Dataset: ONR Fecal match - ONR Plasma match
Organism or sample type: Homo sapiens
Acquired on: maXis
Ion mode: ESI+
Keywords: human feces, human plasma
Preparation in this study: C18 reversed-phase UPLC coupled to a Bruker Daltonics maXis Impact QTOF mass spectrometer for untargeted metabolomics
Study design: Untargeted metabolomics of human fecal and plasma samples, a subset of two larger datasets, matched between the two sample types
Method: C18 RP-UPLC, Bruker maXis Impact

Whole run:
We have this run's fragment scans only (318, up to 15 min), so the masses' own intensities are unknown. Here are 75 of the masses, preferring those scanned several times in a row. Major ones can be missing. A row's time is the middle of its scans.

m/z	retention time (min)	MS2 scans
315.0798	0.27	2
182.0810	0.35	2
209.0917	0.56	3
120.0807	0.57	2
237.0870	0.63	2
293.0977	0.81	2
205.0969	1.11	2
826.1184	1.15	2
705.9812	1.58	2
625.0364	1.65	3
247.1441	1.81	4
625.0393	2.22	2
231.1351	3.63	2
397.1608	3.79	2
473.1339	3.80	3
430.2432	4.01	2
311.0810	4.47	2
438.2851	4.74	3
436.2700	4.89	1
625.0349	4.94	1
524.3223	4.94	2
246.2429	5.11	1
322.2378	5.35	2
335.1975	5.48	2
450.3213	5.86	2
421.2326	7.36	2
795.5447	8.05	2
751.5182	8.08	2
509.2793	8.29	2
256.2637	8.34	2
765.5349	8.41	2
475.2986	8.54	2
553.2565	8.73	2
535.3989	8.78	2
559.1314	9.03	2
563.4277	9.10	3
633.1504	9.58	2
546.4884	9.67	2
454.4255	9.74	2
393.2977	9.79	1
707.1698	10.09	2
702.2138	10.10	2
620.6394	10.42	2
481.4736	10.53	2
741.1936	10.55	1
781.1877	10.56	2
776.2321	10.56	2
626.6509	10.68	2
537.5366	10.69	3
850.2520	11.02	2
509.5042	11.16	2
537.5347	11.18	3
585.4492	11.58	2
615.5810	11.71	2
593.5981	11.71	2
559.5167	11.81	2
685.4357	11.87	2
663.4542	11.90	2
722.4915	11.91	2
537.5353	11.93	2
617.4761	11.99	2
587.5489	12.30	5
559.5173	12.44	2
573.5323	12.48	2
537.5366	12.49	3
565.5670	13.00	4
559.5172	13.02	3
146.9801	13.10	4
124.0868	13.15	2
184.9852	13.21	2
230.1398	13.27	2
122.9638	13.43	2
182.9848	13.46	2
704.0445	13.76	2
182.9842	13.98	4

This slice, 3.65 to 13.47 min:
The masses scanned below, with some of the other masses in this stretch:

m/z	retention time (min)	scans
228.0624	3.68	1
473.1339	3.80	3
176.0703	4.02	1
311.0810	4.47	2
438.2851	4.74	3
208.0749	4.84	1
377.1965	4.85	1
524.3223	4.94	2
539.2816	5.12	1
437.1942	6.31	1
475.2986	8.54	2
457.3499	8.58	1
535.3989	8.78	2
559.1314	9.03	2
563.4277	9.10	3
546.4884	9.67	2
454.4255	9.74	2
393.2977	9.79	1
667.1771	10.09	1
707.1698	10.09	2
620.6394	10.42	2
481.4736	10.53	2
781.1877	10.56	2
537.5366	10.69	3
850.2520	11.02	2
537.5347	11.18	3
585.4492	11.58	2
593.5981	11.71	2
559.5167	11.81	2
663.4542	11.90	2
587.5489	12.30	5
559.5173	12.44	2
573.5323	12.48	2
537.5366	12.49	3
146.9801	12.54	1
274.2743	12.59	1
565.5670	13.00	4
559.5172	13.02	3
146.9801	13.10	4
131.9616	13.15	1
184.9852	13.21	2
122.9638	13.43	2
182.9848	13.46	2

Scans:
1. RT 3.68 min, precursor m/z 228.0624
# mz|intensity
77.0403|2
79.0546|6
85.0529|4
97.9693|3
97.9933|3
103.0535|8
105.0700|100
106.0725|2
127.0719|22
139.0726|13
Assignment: Small ions: 105.0700 C8H9+, 103.0535 C8H7+, 79.0546 C6H7+. Tentative formulas, best first: C9H14N3S2+ 0.25.

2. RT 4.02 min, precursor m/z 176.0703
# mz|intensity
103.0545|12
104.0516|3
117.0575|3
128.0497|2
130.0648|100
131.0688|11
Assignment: Mass differences fit CH2O2 to 130.0648. Fragment formulas: 130.0648 C9H8N+, 103.0545 C8H7+. [M+H]+ of C10H9NO2, probably Indole-3-acetic acid, O=C(O)Cc1c[nH]c2ccccc12. Estimated probability 0.71. Class: Indoles and derivatives.
Structure candidates for C10H9NO2 [M+H]+, most likely first:
Indole-3-acetic acid, O=C(O)Cc1c[nH]c2ccccc12, p=71%
other, p=29%

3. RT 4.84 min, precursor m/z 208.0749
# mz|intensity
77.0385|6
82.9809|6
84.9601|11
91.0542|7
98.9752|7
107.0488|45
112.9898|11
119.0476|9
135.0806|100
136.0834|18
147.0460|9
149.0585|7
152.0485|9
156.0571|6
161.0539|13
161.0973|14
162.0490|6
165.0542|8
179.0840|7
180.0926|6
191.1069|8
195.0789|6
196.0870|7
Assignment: Small ions: 135.0806 C9H11O+, 91.0542 C7H7+, 77.0385 C6H5+.

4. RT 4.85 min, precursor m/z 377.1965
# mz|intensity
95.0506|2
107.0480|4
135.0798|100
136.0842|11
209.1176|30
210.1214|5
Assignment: [M+H]+ of C21H28O6, probably Bisphenol A bis(2,3-dihydroxypropyl) ether, CC(C)(c1ccc(OCC(O)CO)cc1)c1ccc(OCC(O)CO)cc1. Estimated probability 0.85. Class: Benzene and substituted derivatives.
Structure candidates for C21H28O6 [M+H]+, most likely first:
Bisphenol A bis(2,3-dihydroxypropyl) ether, CC(C)(c1ccc(OCC(O)CO)cc1)c1ccc(OCC(O)CO)cc1, p=85%
other, p=15%

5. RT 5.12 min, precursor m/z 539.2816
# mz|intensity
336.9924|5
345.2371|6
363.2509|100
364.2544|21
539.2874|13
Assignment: Mass differences fit C6H8O6 to 363.2509. Ion formula probably C26H44NaO10+. Estimated probability 0.73.

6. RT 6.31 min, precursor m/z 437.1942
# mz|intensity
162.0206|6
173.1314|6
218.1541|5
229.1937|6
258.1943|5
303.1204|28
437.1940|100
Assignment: Ion formula probably C24H30NaO6+. A better scan would help confirm this. Estimated probability 0.82.
Structure candidates for C24H30O6 [M+Na]+, most likely first:
Dimethyldibenzylidene sorbitol, Cc1ccc(C2OC3COC(c4ccc(C)c(C)c4)OC3C(C(O)CO)O2)cc1C, p=16%
CCc1ccc(C2OC3COC(c4ccc(CC)cc4)OC3C(C(O)CO)O2)cc1, p=8%
other, p=76%

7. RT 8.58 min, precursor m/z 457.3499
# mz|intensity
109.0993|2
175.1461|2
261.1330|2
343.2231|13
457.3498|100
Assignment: Ion formula probably C26H49O6+. A better scan would help confirm this.

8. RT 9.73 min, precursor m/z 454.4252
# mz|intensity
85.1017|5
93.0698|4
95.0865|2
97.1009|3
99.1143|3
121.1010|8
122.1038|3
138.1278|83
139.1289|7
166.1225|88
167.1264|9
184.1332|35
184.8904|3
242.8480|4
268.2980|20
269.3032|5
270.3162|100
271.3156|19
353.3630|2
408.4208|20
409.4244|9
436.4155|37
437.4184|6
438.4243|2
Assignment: Mass differences fit H2O to 436.4155, CH2O2 to 408.4208. [M+H]+ of C28H55NO3; a weak lead is 10-(octadecylamino)-10-oxodecanoic acid, CCCCCCCCCCCCCCCCCCNC(=O)CCCCCCCCC(=O)O or something close to it. Estimated probability 0.69. Class: Fatty Acyls.

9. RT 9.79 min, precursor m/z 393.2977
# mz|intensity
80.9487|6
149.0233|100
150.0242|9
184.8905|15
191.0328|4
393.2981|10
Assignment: Ion formula probably C22H42NaO4+.

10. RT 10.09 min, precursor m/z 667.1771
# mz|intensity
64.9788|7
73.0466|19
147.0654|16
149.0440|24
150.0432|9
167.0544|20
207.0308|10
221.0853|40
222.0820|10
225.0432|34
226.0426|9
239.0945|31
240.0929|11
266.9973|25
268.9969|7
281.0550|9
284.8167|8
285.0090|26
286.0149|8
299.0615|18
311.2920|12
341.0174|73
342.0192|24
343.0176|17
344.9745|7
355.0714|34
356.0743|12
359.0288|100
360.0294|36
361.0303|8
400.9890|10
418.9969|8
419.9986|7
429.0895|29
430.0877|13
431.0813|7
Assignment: Likely siloxane background ion. Estimated probability 0.95.

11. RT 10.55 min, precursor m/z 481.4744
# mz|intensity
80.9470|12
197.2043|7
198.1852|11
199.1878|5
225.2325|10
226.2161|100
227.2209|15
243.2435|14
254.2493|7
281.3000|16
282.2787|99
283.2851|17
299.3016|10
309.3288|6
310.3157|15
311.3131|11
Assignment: Tentative formulas, best first: C30H61N2O2+ 0.11.

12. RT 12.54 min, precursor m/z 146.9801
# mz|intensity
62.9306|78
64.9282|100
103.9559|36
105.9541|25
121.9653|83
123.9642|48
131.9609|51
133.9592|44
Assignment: Likely inorganic or metal-containing ion. Estimated probability 0.80.

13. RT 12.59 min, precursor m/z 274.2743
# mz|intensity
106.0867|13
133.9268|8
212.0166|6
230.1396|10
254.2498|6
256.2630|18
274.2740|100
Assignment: Mass differences fit H2O to 256.2630. Ion formula C16H36NO2+; adduct and structure open. Estimated probability 1.00.

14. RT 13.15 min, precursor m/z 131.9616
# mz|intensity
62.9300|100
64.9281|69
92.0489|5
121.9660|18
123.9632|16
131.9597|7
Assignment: Likely inorganic or metal-containing ion. Estimated probability 0.80.

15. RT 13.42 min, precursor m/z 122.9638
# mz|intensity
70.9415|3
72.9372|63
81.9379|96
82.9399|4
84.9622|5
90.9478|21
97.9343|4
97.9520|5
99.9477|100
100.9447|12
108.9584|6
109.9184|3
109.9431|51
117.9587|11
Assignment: Likely inorganic or metal-containing ion. Estimated probability 0.80.

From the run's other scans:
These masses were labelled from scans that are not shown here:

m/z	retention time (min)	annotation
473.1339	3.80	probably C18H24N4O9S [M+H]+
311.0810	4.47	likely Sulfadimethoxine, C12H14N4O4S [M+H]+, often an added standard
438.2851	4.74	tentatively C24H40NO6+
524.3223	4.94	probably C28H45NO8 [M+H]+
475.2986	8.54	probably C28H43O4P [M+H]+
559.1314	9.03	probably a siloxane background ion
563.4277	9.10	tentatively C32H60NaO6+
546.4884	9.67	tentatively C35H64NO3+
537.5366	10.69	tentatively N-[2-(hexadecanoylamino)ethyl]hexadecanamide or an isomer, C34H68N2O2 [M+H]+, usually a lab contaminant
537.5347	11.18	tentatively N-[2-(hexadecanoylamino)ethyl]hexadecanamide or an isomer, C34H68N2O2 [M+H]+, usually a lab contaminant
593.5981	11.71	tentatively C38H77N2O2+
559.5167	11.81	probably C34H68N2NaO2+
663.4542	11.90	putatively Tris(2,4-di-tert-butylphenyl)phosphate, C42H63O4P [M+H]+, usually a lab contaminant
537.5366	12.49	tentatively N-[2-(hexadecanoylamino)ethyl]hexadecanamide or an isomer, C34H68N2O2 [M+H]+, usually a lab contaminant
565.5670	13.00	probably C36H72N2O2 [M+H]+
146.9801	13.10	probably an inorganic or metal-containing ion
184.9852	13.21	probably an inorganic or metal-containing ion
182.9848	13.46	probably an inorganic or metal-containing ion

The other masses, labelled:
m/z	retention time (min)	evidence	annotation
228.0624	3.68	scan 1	unlabelled
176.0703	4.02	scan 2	likely Indole-3-acetic acid, C10H9NO2 [M+H]+
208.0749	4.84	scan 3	unlabelled
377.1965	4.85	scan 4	likely Bisphenol A bis(2,3-dihydroxypropyl) ether, C21H28O6 [M+H]+, usually a lab contaminant
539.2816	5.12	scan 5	tentatively C26H44NaO10+
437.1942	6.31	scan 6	tentatively C24H30NaO6+
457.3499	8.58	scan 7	tentatively C26H49O6+
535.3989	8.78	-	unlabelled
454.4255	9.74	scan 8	tentatively 10-(octadecylamino)-10-oxodecanoic acid or an isomer, C28H55NO3 [M+H]+, usually a lab contaminant
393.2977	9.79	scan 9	tentatively C22H42NaO4+
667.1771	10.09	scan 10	probably a siloxane background ion
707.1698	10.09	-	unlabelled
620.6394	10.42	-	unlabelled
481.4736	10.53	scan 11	unlabelled
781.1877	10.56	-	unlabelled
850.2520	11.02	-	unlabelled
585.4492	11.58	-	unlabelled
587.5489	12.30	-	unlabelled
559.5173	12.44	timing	probably [M+Na]+ of the molecule that gives 537.5366 (tentatively N-[2-(hexadecanoylamino)ethyl]hexadecanamide or an isomer), usually a lab contaminant
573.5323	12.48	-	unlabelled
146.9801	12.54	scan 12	probably an inorganic or metal-containing ion
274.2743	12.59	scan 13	C16H36NO2+
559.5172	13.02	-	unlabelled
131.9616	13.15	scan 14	probably an inorganic or metal-containing ion
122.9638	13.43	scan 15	probably an inorganic or metal-containing ion

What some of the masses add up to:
- At 12.49 min, 2 masses probably come from one molecule, tentatively N-[2-(hexadecanoylamino)ethyl]hexadecanamide or an isomer (C34H68N2O2), usually a lab contaminant: 537.5366 [M+H]+ and 559.5173 [M+Na]+.